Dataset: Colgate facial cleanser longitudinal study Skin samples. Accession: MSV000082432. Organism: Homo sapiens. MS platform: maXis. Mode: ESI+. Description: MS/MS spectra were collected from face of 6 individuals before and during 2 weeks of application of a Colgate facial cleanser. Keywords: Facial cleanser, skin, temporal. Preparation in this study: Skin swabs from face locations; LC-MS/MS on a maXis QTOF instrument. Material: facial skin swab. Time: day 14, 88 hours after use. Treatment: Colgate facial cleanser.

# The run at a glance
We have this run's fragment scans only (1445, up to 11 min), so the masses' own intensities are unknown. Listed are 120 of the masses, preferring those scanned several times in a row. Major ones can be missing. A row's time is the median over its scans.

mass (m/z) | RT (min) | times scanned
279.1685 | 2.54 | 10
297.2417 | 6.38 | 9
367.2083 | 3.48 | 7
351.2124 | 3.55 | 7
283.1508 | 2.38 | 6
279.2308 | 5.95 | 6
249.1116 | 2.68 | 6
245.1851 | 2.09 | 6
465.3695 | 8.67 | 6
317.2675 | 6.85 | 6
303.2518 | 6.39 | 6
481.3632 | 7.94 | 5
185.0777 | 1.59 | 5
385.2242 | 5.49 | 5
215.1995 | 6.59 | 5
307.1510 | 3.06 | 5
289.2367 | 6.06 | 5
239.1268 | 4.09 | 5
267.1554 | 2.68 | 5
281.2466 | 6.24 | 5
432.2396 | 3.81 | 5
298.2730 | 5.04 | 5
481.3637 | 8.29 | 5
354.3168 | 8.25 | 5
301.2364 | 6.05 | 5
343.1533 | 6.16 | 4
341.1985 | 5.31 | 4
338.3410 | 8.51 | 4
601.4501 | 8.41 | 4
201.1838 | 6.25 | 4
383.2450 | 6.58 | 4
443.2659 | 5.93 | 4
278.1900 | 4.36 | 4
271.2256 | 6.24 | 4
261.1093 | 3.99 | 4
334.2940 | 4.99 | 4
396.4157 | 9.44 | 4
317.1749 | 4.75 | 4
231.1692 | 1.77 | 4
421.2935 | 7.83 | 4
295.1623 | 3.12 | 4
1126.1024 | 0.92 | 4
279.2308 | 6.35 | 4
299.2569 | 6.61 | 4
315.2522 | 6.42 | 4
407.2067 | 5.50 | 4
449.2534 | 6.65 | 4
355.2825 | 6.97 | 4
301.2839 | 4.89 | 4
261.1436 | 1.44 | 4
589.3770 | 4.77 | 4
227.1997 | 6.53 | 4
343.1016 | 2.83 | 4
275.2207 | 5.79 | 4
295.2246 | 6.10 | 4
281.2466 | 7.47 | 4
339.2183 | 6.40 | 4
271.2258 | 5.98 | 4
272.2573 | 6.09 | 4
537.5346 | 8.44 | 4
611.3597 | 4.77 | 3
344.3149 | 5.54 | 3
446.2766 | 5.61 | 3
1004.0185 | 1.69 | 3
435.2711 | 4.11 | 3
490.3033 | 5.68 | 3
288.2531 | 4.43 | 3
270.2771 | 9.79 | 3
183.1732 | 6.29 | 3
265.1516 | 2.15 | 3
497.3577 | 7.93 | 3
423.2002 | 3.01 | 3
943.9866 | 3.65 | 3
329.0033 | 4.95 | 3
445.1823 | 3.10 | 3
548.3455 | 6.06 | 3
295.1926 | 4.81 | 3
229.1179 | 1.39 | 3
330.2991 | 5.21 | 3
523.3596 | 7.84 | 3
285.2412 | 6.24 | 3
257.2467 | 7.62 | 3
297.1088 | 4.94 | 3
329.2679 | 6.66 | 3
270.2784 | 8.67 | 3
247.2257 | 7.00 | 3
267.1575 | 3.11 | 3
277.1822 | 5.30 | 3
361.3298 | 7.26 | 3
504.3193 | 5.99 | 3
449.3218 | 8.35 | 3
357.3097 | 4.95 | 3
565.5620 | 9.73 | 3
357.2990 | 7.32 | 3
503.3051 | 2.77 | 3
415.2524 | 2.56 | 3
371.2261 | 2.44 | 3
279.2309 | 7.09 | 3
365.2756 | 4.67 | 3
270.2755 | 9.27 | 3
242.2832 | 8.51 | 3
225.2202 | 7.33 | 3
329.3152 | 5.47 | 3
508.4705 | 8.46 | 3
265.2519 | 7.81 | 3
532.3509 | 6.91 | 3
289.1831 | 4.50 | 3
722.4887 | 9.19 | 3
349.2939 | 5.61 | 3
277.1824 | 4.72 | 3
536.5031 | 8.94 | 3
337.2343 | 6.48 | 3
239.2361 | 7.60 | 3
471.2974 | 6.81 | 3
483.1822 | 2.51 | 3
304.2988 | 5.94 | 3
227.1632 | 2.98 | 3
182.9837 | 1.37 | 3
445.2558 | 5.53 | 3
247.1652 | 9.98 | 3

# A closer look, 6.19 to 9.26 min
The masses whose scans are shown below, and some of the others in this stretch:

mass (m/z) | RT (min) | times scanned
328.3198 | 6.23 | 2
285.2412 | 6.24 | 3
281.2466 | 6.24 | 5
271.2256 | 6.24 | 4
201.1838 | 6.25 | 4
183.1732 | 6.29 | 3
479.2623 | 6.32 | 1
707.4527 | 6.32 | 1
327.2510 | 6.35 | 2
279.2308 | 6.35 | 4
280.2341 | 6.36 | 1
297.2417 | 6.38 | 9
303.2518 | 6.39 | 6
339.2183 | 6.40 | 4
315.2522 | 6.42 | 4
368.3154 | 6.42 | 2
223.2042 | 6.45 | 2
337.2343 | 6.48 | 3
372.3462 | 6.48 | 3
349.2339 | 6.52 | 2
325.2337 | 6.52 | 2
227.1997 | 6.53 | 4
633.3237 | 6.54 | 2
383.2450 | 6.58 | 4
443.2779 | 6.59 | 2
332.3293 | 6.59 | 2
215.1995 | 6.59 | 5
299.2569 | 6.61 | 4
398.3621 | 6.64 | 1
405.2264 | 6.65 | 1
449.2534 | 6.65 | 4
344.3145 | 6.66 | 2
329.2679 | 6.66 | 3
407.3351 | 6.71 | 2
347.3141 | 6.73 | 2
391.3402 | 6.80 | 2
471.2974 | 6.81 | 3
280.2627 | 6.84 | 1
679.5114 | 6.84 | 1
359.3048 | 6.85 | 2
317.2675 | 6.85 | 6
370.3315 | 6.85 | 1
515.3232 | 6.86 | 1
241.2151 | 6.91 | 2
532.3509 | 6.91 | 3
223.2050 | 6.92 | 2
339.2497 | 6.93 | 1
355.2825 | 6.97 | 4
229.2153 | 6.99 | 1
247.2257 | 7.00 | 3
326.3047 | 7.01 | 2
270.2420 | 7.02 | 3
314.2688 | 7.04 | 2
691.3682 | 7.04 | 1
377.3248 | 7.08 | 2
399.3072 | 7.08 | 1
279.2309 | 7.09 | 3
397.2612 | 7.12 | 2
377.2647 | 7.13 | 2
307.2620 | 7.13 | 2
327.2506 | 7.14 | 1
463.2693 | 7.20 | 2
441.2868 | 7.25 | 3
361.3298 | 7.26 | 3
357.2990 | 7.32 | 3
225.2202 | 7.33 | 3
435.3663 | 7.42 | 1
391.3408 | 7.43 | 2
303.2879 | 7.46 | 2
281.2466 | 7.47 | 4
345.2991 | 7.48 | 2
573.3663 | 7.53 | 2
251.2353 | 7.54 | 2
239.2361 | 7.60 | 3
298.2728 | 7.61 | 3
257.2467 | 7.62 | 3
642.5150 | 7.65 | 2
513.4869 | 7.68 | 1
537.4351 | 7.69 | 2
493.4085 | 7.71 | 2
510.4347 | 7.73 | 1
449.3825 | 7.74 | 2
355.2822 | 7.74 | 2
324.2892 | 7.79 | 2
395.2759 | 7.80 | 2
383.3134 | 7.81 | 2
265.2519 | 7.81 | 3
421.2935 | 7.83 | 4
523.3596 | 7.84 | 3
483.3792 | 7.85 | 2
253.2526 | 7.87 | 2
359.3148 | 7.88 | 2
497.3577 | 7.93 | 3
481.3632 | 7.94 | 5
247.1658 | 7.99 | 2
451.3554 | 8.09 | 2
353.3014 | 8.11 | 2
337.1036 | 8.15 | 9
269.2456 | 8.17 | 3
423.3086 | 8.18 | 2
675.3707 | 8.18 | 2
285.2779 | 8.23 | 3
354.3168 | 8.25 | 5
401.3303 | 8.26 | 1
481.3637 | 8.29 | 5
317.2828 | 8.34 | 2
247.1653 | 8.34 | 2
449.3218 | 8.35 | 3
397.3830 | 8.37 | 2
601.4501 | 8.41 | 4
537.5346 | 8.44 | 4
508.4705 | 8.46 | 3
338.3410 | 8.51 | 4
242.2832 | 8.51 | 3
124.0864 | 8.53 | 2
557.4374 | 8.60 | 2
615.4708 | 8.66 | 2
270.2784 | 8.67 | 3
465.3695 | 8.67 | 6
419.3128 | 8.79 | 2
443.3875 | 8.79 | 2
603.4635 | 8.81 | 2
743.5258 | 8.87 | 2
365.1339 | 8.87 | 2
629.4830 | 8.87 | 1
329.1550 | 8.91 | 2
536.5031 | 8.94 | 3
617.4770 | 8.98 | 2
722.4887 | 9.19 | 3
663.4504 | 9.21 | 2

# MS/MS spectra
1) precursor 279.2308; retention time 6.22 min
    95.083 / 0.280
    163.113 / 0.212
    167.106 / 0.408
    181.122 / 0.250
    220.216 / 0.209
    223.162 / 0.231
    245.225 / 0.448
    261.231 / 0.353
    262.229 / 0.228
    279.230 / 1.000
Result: Best ion formula, uncertain: C18H31O2+.

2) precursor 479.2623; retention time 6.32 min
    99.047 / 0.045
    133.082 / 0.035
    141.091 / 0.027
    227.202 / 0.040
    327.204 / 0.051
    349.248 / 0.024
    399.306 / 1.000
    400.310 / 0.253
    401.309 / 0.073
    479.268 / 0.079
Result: Likely CCCCCCCCCCCCCOCCOCCOCCOCCOS(=O)(=O)O or a close isomer (C21H44O8S, [M+Na]+). Confidence 0.74.
Peak assignments: m/z 399.306 C21H44NaO5+ (loss of SO3) | m/z 479.268 precursor

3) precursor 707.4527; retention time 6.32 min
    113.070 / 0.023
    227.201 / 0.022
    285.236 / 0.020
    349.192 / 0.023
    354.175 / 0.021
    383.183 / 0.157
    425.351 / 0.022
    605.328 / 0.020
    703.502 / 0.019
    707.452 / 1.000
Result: Tentatively CCCCCCCCCCCC(=O)OCCOCCOCCOCCOCCOCCOCCOCCOCCOCCOCCO or a related isomer (C34H68O13, [M+Na]+). This ion alone may not settle the call. Confidence 0.52.
Peak assignments: m/z 227.201 C14H27O2+ | m/z 707.452 precursor

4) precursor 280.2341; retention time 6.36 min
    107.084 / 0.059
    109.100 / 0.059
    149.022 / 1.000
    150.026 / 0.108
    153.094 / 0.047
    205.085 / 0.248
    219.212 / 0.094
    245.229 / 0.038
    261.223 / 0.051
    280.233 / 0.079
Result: Best ion formula, uncertain: C18H31O2+. What was isolated is the M+1 isotope of that ion.

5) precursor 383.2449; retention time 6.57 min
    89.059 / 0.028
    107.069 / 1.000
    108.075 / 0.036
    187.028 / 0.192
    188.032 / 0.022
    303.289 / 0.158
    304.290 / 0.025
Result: Likely 2-(2-tetradecoxyethoxy)ethyl hydrogen sulfate, CCCCCCCCCCCCCCOCCOCCOS(=O)(=O)O or a close isomer (C18H38O6S, [M+H]+). Confidence 0.75. Class: Organic sulfuric acids and derivatives.
Peak assignments: m/z 107.069 C4H11O3+ | m/z 187.028 C4H11O6S+ (loss of C14H28) | m/z 303.289 C18H39O3+ (loss of SO3)

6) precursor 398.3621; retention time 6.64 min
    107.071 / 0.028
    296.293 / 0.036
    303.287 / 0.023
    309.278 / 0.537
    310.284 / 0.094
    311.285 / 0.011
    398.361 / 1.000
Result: Best ion formula, uncertain: C24H48NO3+. Confidence 0.77.
Peak assignments: m/z 107.071 C4H11O3+ | m/z 296.293 C19H38NO+ (loss of C5H10O2) | m/z 303.287 C18H39O3+ (loss of C6H9N) | m/z 309.278 C20H37O2+ (loss of C4H11NO) | m/z 398.361 precursor

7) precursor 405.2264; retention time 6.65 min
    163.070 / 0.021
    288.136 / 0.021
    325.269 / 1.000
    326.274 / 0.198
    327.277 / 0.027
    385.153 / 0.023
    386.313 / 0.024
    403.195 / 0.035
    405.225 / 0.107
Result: Comes out with scan 5, and the two masses fit one molecule, C18H38O6S, as [M+H]+ there and [M+Na]+ here. So this ion is probably C18H38NaO6S+.
Chance of each structure for C18H38O6S [M+Na]+: 2-(2-tetradecoxyethoxy)ethyl hydrogen sulfate, CCCCCCCCCCCCCCOCCOCCOS(=O)(=O)O (0.43) | something else (0.57)
Peak assignments: m/z 325.269 C18H38NaO3+ (loss of SO3) | m/z 405.225 precursor

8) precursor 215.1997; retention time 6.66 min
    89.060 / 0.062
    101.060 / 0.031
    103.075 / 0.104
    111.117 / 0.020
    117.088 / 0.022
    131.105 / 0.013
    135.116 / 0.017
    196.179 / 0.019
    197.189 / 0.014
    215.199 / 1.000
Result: Likely formula C13H26O2 ([M+H]+, ion C13H27O2+). Confidence 0.94.
Chance of each structure for C13H26O2 [M+H]+: Ethyl undecanoate, CCCCCCCCCCC(=O)OCC (0.32) | Methyl laurate, CCCCCCCCCCCC(=O)OC (0.13) | something else (0.55)
Peak assignments: m/z 101.060 C5H9O2+ (loss of C8H18) | m/z 103.075 C5H11O2+ (loss of C8H16) | m/z 111.117 C8H15+ (loss of C5H12O2) | m/z 131.105 C7H15O2+ (loss of C6H12) | m/z 135.116 C10H15+ | m/z 197.189 C13H25O+ (loss of H2O) | m/z 215.199 precursor

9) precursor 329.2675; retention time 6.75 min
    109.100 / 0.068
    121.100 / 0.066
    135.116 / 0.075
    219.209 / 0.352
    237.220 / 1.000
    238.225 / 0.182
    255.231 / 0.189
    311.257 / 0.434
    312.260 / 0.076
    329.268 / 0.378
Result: Ion formula C19H37O4+; adduct and structure open. Confidence 1.00.
Peak assignments: m/z 109.100 C8H13+ | m/z 121.100 C9H13+ | m/z 135.116 C10H15+ | m/z 219.209 C16H27+ | m/z 237.220 C16H29O+ (loss of C3H8O3) | m/z 255.231 C16H31O2+ (loss of C3H6O2) | m/z 311.257 C19H35O3+ (loss of H2O) | m/z 329.268 precursor

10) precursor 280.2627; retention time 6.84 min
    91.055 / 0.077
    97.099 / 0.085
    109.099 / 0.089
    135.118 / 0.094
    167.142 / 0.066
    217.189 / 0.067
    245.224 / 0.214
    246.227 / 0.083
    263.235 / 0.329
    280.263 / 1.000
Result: Ion formula C18H34NO+; adduct and structure open.

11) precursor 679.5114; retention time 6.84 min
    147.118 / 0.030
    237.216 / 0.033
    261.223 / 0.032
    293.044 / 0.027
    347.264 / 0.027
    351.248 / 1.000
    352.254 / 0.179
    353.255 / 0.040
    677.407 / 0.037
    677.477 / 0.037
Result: Tentatively the lipid MG 16:1 (C19H36O4, [2M+Na]+). This ion alone may not settle the call. Confidence 0.64.
Peak assignments: m/z 351.248 C19H36NaO4+

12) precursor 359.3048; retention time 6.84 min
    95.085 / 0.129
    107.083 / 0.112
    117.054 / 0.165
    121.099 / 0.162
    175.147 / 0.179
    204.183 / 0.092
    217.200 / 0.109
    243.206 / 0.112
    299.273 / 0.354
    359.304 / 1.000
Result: Best ion formula, uncertain: C23H39N2O+.

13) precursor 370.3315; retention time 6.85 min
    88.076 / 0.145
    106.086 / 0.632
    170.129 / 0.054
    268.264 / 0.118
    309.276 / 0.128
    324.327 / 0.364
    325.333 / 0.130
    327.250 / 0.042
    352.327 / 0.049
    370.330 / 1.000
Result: Tentatively the lipid FA 18:1 amide of diethanolamine (C22H43NO3, [M+H]+). Confidence 0.63.
Peak assignments: m/z 88.076 C4H10NO+ | m/z 106.086 C4H12NO2+ | m/z 268.264 C17H34NO+ (loss of C5H10O2) | m/z 309.276 C20H37O2+ (loss of C2H7NO) | m/z 324.327 C21H42NO+ (loss of CH2O2) | m/z 370.330 precursor

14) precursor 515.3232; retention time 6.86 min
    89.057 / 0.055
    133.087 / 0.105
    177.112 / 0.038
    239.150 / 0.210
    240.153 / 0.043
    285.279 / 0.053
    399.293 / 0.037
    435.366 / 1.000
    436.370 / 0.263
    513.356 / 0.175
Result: Tentatively CCCCCCCCCCCCCCOCCOCCOCCOCCOCCOS(=O)(=O)O or a related isomer (C24H50O9S, [M+H]+). Confidence 0.60. Class: Organic sulfuric acids and derivatives.
Peak assignments: m/z 133.087 C6H13O3+ | m/z 239.150 C10H23O6+ | m/z 285.279 C18H37O2+ | m/z 435.366 C24H51O6+ (loss of SO3)

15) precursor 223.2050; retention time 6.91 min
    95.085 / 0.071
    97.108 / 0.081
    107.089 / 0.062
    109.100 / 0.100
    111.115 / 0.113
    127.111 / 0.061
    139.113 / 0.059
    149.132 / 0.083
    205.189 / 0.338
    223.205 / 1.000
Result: Likely formula C15H26O ([M+H]+, ion C15H27O+).

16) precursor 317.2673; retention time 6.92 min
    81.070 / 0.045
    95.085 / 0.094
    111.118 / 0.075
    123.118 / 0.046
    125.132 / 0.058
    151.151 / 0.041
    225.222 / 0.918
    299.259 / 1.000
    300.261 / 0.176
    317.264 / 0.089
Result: Probably MG 15:0, C18H36O4, as [M+H]+. Confidence 0.80.
Peak assignments: m/z 81.070 C6H9+ | m/z 95.085 C7H11+ | m/z 111.118 C8H15+ | m/z 123.118 C9H15+ | m/z 125.132 C9H17+ (loss of C9H20O4) | m/z 225.222 C15H29O+ (loss of C3H8O3) | m/z 299.259 C18H35O3+ (loss of H2O)

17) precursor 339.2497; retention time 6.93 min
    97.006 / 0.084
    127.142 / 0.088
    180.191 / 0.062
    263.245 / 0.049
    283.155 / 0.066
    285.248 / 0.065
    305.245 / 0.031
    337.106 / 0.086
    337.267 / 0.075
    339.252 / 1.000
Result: Best ion formula, uncertain: C20H35O4+. This scan alone may not settle the call.

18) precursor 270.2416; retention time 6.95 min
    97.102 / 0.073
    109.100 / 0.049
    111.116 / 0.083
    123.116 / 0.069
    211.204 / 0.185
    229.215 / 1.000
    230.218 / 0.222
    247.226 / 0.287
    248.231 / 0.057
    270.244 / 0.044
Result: Best ion formula, uncertain: C16H32NO2+. Confidence 0.84.
Peak assignments: m/z 97.102 C7H13+ (loss of C9H19NO2) | m/z 109.100 C8H13+ (loss of C8H19NO2) | m/z 111.116 C8H15+ (loss of C8H17NO2) | m/z 123.116 C9H15+ (loss of C7H17NO2) | m/z 211.204 C14H27O+ (loss of C2H5NO) | m/z 229.215 C14H29O2+ (loss of C2H3N) | m/z 270.244 precursor

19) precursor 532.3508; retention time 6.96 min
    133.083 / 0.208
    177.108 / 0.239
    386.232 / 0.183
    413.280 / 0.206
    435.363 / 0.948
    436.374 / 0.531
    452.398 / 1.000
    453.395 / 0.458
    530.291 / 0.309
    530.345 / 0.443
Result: Comes out with scan 14, and together they fit one molecule, C24H50O9S, as [M+H]+ there and [M+NH4]+ here. So this ion is probably C24H54NO9S+.

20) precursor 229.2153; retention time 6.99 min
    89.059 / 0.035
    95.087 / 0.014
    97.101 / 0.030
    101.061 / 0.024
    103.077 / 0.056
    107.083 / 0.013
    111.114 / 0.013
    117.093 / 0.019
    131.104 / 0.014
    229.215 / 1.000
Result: Ion formula C14H29O2+; adduct and structure open. This scan alone may not settle the call.

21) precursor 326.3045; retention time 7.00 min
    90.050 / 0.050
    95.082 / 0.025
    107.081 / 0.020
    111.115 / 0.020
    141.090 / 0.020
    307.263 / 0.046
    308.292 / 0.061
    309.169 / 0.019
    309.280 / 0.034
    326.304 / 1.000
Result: Ion formula C20H40NO2+; adduct and structure open.

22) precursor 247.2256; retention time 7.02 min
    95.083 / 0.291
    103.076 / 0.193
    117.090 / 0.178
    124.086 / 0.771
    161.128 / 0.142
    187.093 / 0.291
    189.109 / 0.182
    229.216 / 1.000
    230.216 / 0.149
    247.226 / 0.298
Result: Best ion formula, uncertain: C14H31O3+. This scan alone may not settle the call.

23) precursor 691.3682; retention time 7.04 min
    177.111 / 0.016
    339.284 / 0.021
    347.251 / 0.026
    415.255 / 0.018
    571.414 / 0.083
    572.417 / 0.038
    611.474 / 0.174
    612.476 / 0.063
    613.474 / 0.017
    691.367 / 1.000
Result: Best ion formula, uncertain: C35H56NaO12+. This scan alone may not settle the call.

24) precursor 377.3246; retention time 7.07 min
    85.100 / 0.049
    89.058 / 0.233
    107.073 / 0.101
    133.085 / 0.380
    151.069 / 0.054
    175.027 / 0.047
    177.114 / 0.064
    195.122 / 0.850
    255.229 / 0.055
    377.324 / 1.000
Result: Likely formula C21H44O5 ([M+H]+, ion C21H45O5+). This scan alone may not settle the call. Confidence 0.90.
Chance of each structure for C21H44O5 [M+H]+: 2-[2-[2-(2-tridecoxyethoxy)ethoxy]ethoxy]ethanol, CCCCCCCCCCCCCOCCOCCOCCOCCO (0.24) | 2-[2-[2-(2-tridecan-7-yloxyethoxy)ethoxy]ethoxy]ethanol, CCCCCCC(CCCCCC)OCCOCCOCCOCCO (0.05) | 2-[2-[2-(2-tridecan-6-yloxyethoxy)ethoxy]ethoxy]ethanol, CCCCCCCC(CCCCC)OCCOCCOCCOCCO (0.05) | 2-[2-[2-(2-tridecan-5-yloxyethoxy)ethoxy]ethoxy]ethanol, CCCCCCCCC(CCCC)OCCOCCOCCOCCO (0.04) | something else (0.62)
Peak assignments: m/z 85.100 C6H13+ | m/z 195.122 C8H19O5+ (loss of C13H26) | m/z 377.324 precursor

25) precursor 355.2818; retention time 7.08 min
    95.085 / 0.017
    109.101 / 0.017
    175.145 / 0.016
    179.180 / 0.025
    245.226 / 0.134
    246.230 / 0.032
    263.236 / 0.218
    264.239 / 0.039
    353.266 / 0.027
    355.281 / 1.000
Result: Tentative: MG 18:2 (C21H38O4, [M+H]+).
Peak assignments: m/z 95.085 C7H11+ | m/z 109.101 C8H13+ | m/z 179.180 C13H23+ (loss of C8H16O4) | m/z 245.226 C18H29+ | m/z 263.236 C18H31O+ (loss of C3H8O3) | m/z 355.281 precursor

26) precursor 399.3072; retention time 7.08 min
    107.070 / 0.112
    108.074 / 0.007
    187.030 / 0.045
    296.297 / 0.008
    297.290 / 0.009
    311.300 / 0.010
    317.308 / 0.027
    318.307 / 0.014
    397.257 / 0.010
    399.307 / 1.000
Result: Elutes with scan 24, and together they fit one molecule, C21H44O5, as [M+H]+ there and [M+Na]+ here. So this ion is probably C21H44NaO5+.
Peak assignments: m/z 107.070 C4H11O3+ | m/z 399.307 precursor

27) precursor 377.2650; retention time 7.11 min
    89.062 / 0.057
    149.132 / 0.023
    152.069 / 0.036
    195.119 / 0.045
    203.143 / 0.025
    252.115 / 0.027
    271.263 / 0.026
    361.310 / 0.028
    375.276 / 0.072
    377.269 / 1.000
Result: Ion formula C21H38NaO4+; adduct and structure open. This ion alone may not settle the call.

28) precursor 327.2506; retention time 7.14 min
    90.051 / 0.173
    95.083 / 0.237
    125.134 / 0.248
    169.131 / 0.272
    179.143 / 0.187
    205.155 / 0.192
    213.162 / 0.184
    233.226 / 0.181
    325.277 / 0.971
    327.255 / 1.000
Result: Best ion formula, uncertain: C19H35O4+. This scan alone may not settle the call. Some main peaks are unassigned, so the spectrum may be mixed.

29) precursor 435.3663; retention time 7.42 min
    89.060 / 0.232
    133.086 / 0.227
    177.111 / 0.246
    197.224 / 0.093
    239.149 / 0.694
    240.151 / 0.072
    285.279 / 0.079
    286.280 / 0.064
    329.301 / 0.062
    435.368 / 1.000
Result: Likely formula C24H50O6 ([M+H]+, ion C24H51O6+). Confidence 0.95. Class: Organooxygen compounds.
Chance of each structure for C24H50O6 [M+H]+: CCCCCCCCCCCCCCOCCOCCOCCOCCOCCO (0.47) | something else (0.53)
Peak assignments: m/z 239.149 C10H23O6+ (loss of C14H28) | m/z 285.279 C18H37O2+ (loss of C6H14O4) | m/z 435.368 precursor

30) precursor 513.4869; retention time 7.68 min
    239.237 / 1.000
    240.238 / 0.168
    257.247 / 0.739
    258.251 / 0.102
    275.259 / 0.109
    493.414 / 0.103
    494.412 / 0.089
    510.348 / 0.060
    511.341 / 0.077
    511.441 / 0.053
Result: Ion formula C32H65O4+; adduct and structure open. Confidence 0.99.
Peak assignments: m/z 239.237 C16H31O+ | m/z 257.247 C16H33O2+ | m/z 275.259 C16H35O3+

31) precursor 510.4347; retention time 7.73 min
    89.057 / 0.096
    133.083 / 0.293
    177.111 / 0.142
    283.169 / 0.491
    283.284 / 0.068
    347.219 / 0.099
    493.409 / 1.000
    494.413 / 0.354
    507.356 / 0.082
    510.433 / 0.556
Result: Ion formula C27H60NO7+; adduct and structure open. This ion alone may not settle the call. Confidence 0.94.
Peak assignments: m/z 493.409 C27H57O7+ (loss of NH3) | m/z 510.433 precursor

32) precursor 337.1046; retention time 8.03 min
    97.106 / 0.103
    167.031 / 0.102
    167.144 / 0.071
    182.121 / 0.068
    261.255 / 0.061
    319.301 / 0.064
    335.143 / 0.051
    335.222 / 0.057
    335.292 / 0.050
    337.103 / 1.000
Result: Best ion formula, uncertain: C18H18NaO5+. This scan alone may not settle the call.

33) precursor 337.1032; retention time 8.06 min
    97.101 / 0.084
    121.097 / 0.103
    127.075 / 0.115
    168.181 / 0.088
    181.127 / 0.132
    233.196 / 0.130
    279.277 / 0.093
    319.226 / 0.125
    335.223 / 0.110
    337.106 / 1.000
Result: Best ion formula, uncertain: C18H18NaO5+. This scan alone may not settle the call.

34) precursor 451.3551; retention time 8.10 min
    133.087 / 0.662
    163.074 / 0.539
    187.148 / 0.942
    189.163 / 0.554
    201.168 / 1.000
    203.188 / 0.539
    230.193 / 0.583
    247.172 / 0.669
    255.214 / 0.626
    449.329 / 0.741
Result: Ion formula C31H47O2+; adduct and structure open. This scan alone may not settle the call. Some main peaks are unassigned, so the spectrum may be mixed.

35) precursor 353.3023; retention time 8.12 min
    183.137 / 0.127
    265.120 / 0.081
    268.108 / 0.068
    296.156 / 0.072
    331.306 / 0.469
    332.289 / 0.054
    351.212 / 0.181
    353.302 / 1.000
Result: Best ion formula, uncertain: C22H41O3+. This scan alone may not settle the call.

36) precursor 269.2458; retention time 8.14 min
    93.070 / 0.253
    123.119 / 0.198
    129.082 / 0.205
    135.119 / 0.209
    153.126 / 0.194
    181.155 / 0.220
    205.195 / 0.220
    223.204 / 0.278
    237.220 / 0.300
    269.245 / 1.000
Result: Tentatively the lipid FA 16:1 methyl ester (C17H32O2, [M+H]+). Confidence 0.53.
Peak assignments: m/z 93.070 C7H9+ | m/z 153.126 C10H17O+ (loss of C7H16O) | m/z 205.195 C15H25+ | m/z 223.204 C15H27O+ (loss of C2H6O) | m/z 237.220 C16H29O+ (loss of CH4O) | m/z 269.245 precursor

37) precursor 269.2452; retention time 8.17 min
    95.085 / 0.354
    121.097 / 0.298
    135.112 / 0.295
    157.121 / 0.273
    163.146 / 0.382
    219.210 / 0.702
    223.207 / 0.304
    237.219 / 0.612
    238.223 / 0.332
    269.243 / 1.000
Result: Mass differences fit CH4O to 237.219. No formula scored well. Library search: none.

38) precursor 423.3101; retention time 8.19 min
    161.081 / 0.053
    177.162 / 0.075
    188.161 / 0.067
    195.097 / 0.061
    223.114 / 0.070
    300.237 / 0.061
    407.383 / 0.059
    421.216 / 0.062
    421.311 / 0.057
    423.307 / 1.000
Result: Best ion formula, uncertain: C23H44NaO5+. This ion alone may not settle the call.

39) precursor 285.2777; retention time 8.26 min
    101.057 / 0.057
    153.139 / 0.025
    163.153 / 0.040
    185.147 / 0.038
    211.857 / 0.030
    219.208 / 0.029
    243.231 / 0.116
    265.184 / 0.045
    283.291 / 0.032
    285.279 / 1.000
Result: Best ion formula, uncertain: C18H37O2+.

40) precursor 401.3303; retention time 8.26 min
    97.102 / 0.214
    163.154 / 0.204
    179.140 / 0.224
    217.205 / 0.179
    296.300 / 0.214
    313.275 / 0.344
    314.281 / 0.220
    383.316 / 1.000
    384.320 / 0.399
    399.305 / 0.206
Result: Low-mass fragments fit 163.154 C6H19N4O+. No formula scored well. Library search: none.

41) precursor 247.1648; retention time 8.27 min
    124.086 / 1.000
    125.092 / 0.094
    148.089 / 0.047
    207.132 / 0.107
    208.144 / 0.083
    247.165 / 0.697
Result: Best ion formula, uncertain: C12H19N6+. This scan alone may not settle the call. Confidence 0.88.
Peak assignments: m/z 124.086 C6H10N3+ (loss of C6H9N3) | m/z 247.165 precursor

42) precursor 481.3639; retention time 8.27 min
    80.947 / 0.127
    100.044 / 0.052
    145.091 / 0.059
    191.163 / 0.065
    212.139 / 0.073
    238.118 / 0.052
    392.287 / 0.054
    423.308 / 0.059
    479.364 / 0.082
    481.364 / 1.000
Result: Ion formula C30H50NaO3+; adduct and structure open. This ion alone may not settle the call.

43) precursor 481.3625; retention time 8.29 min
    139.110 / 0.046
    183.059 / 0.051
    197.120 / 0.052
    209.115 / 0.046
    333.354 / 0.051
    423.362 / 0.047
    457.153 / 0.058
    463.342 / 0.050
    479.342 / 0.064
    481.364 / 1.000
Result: Best ion formula, uncertain: C30H50NaO3+. This ion alone may not settle the call.

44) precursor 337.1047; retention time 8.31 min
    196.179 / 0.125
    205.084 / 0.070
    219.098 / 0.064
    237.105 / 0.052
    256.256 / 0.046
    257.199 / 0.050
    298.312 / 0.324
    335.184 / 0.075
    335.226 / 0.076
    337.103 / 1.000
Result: Best ion formula, uncertain: C18H18NaO5+. This scan alone may not settle the call.

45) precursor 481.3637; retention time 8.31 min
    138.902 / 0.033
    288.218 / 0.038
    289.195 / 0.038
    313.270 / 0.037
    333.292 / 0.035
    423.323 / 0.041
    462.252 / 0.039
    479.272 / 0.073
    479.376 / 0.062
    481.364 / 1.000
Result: Ion formula C30H50NaO3+; adduct and structure open. This ion alone may not settle the call.

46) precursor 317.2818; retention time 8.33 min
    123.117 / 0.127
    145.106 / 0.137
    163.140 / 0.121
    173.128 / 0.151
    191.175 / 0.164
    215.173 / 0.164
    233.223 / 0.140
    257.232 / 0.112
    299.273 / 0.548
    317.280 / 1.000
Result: Mass differences fit H2O to 299.273. Low-mass fragments fit 123.117 C9H15+. Candidate ion formulas, none certain: C22H37O+ 0.35. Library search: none.

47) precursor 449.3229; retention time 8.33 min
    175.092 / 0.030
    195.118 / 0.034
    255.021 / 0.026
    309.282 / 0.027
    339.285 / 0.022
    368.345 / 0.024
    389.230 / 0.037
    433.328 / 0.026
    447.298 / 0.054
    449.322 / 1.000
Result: Best ion formula, uncertain: C25H46NaO5+. This ion alone may not settle the call.

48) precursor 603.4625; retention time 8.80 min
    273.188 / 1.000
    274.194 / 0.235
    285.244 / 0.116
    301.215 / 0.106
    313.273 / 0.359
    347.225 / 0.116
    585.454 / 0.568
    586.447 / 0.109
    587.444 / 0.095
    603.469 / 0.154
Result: Best ion formula, uncertain: C37H63O6+. This scan alone may not settle the call.

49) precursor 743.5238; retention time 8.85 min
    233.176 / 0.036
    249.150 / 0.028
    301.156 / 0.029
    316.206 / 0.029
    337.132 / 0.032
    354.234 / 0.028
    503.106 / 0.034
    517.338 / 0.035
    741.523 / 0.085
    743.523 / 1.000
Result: No formula scored well. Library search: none.

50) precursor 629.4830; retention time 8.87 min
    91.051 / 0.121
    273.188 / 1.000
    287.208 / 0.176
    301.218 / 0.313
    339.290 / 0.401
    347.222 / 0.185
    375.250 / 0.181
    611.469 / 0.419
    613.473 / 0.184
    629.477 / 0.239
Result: Mass differences fit H2O to 611.469. No formula scored well. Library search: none.

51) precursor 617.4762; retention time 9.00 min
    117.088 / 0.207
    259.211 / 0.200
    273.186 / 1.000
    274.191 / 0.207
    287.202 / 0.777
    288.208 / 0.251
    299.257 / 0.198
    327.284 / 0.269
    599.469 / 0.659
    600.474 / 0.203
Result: Best ion formula, uncertain: C38H65O6+. This scan alone may not settle the call.

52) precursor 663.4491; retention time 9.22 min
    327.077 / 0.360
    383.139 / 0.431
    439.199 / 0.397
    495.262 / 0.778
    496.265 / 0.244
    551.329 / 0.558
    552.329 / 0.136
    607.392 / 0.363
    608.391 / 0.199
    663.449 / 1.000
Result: Ion formula C42H64O4P+; adduct and structure open. Confidence 0.95.
Peak assignments: m/z 327.077 C18H16O4P+ | m/z 383.139 C22H24O4P+ | m/z 495.262 C30H40O4P+ (loss of C12H24) | m/z 551.329 C34H48O4P+ (loss of C8H16) | m/z 607.392 C38H56O4P+ (loss of C4H8) | m/z 663.449 precursor

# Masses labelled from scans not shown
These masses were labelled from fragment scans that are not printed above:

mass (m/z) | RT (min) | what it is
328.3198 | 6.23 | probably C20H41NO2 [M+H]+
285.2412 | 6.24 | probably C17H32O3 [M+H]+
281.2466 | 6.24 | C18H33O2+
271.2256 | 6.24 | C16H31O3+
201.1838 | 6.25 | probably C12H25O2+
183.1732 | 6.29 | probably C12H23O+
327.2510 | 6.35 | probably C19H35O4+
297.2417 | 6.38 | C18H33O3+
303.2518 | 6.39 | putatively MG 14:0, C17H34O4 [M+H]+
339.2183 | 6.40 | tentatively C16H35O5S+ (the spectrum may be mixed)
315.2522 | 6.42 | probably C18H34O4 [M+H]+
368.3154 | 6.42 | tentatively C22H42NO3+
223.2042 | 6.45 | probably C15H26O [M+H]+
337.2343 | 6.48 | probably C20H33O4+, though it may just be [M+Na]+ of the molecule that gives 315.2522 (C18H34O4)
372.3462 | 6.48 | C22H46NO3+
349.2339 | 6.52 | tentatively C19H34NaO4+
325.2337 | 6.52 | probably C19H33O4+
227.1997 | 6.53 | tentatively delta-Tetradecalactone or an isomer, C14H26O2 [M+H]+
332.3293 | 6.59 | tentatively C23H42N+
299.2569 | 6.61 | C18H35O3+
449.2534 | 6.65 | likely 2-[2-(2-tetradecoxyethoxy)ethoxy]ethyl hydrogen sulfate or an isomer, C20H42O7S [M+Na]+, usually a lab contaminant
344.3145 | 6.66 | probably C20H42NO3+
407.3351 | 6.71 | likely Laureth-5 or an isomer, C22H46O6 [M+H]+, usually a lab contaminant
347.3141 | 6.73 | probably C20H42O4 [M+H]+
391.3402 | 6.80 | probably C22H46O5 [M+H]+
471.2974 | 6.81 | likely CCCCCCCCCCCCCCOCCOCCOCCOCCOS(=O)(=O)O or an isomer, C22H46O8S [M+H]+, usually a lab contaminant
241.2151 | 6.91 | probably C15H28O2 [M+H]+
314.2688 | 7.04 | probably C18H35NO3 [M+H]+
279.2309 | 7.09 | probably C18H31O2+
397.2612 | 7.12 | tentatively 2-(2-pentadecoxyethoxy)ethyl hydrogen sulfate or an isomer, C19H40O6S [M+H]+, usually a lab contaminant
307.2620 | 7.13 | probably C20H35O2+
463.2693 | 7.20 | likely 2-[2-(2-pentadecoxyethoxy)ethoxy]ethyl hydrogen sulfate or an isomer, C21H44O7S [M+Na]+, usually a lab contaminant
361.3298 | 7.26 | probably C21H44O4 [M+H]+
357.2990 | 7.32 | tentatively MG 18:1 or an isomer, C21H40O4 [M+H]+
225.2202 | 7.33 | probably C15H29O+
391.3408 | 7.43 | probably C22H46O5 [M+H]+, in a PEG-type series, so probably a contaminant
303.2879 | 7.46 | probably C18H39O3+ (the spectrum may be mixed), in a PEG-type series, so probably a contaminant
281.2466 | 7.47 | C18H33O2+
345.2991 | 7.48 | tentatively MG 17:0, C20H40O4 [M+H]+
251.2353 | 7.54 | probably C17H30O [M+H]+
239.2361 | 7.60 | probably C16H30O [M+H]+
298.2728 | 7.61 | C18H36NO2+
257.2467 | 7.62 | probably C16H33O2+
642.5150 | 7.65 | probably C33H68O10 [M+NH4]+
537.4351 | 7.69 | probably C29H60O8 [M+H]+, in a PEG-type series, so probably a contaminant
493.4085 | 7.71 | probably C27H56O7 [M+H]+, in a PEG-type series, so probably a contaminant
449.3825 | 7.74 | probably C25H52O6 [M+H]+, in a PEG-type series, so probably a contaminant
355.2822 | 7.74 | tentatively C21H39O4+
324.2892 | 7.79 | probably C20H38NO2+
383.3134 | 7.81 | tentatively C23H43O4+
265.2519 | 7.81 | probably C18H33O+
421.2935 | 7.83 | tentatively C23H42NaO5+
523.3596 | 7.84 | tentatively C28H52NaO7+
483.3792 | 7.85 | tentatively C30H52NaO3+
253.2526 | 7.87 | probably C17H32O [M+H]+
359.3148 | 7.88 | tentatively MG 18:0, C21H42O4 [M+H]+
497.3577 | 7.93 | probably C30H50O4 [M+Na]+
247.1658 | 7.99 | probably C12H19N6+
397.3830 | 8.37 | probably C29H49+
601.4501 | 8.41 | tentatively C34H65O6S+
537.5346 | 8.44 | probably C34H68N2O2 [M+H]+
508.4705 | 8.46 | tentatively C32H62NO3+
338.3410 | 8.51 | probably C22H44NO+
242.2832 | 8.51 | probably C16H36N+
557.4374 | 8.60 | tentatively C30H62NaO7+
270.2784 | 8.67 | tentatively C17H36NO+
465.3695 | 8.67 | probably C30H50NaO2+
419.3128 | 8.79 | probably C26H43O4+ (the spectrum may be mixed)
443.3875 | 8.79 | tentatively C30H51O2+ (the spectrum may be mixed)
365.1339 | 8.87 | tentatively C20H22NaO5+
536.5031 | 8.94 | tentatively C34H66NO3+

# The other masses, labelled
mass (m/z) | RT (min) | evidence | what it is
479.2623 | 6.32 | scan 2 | likely CCCCCCCCCCCCCOCCOCCOCCOCCOS(=O)(=O)O or an isomer, C21H44O8S [M+Na]+, usually a lab contaminant
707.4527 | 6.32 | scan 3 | tentatively CCCCCCCCCCCC(=O)OCCOCCOCCOCCOCCOCCOCCOCCOCCOCCOCCO or an isomer, C34H68O13 [M+Na]+, usually a lab contaminant
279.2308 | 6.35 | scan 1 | tentatively C18H31O2+
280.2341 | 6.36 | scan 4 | perhaps an isotope peak of C18H31O2+
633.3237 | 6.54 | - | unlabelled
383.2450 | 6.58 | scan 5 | likely 2-(2-tetradecoxyethoxy)ethyl hydrogen sulfate or an isomer, C18H38O6S [M+H]+, usually a lab contaminant
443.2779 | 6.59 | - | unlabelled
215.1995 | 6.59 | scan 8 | probably C13H26O2 [M+H]+
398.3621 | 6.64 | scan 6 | tentatively C24H48NO3+
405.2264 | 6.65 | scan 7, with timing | probably [M+Na]+ of the molecule that gives 383.2450 (C18H38O6S), usually a lab contaminant
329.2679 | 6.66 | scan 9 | C19H37O4+
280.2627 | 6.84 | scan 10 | probably C18H34NO+
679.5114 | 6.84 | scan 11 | tentatively MG 16:1, C19H36O4 [2M+Na]+
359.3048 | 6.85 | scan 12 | tentatively C23H39N2O+
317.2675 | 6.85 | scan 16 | likely MG 15:0, C18H36O4 [M+H]+
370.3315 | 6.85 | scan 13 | tentatively FA 18:1 amide of diethanolamine, C22H43NO3 [M+H]+, usually a lab contaminant
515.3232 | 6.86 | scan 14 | tentatively CCCCCCCCCCCCCCOCCOCCOCCOCCOCCOS(=O)(=O)O or an isomer, C24H50O9S [M+H]+, usually a lab contaminant
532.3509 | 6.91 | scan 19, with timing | probably [M+NH4]+ of the molecule that gives 515.3232 (tentatively CCCCCCCCCCCCCCOCCOCCOCCOCCOCCOS(=O)(=O)O or an isomer), usually a lab contaminant
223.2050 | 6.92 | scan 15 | probably C15H26O [M+H]+
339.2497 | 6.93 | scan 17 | tentatively C20H35O4+
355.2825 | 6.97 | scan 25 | tentatively MG 18:2 or an isomer, C21H38O4 [M+H]+
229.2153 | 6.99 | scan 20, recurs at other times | probably C14H29O2+ (perhaps background, or a peak's tail)
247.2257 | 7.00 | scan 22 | tentatively C14H31O3+
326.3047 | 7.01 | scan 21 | probably C20H40NO2+
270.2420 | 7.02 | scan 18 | tentatively C16H32NO2+
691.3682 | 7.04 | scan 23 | tentatively C35H56NaO12+
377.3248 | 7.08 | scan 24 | probably C21H44O5 [M+H]+
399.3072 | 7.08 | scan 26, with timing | probably [M+Na]+ of the molecule that gives 377.3248 (C21H44O5)
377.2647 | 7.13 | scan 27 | probably C21H38NaO4+
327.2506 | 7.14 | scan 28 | tentatively C19H35O4+ (the spectrum may be mixed)
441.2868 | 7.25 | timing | probably [M+H]+ of the molecule that gives 463.2693 (C21H44O7S), usually a lab contaminant
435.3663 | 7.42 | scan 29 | probably C24H50O6 [M+H]+, in a PEG-type series, so probably a contaminant
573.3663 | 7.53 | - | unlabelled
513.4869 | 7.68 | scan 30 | C32H65O4+
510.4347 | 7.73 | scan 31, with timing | probably [M+NH4]+ of the molecule that gives 493.4085 (C27H56O7), in a PEG-type series, so probably a contaminant
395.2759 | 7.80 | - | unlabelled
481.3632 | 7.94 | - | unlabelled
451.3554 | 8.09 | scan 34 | probably C31H47O2+ (the spectrum may be mixed)
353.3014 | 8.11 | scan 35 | tentatively C22H41O3+
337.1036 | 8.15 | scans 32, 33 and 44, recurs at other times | tentatively C18H18NaO5+ (perhaps background, or a peak's tail)
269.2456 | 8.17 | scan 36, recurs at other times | tentatively FA 16:1 methyl ester, C17H32O2 [M+H]+ (perhaps background, or a peak's tail)
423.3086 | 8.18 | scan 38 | tentatively C23H44NaO5+
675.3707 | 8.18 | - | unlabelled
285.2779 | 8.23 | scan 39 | tentatively C18H37O2+
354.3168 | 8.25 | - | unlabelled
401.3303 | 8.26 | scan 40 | unlabelled
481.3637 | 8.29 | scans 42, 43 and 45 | probably C30H50NaO3+
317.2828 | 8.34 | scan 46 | unlabelled
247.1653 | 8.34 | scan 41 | tentatively C12H19N6+
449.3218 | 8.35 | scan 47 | tentatively C25H46NaO5+
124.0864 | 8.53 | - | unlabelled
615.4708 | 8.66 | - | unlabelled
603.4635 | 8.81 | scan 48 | tentatively C37H63O6+
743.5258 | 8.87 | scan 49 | unlabelled
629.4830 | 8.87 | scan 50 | unlabelled
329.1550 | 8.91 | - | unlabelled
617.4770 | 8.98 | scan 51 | tentatively C38H65O6+
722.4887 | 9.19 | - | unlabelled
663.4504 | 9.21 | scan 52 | C42H64O4P+

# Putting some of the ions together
- At 6.58 min, 2 masses probably come from one molecule, likely 2-(2-tetradecoxyethoxy)ethyl hydrogen sulfate or an isomer (C18H38O6S), usually a lab contaminant: 383.2450 [M+H]+ and 405.2264 [M+Na]+.
- At 6.86 min, 2 masses probably come from one molecule, tentatively CCCCCCCCCCCCCCOCCOCCOCCOCCOCCOS(=O)(=O)O or an isomer (C24H50O9S), usually a lab contaminant: 515.3232 [M+H]+ and 532.3509 [M+NH4]+.
- At 7.08 min, 2 masses probably come from one molecule, C21H44O5: 377.3248 [M+H]+ and 399.3072 [M+Na]+.
- At 7.20 min, 2 masses probably come from one molecule, likely 2-[2-(2-pentadecoxyethoxy)ethoxy]ethyl hydrogen sulfate or an isomer (C21H44O7S), usually a lab contaminant: 463.2693 [M+Na]+ and 441.2868 [M+H]+.
- At 7.71 min, 2 masses probably come from one molecule, C27H56O7, in a PEG-type series, so probably a contaminant: 493.4085 [M+H]+ and 510.4347 [M+NH4]+.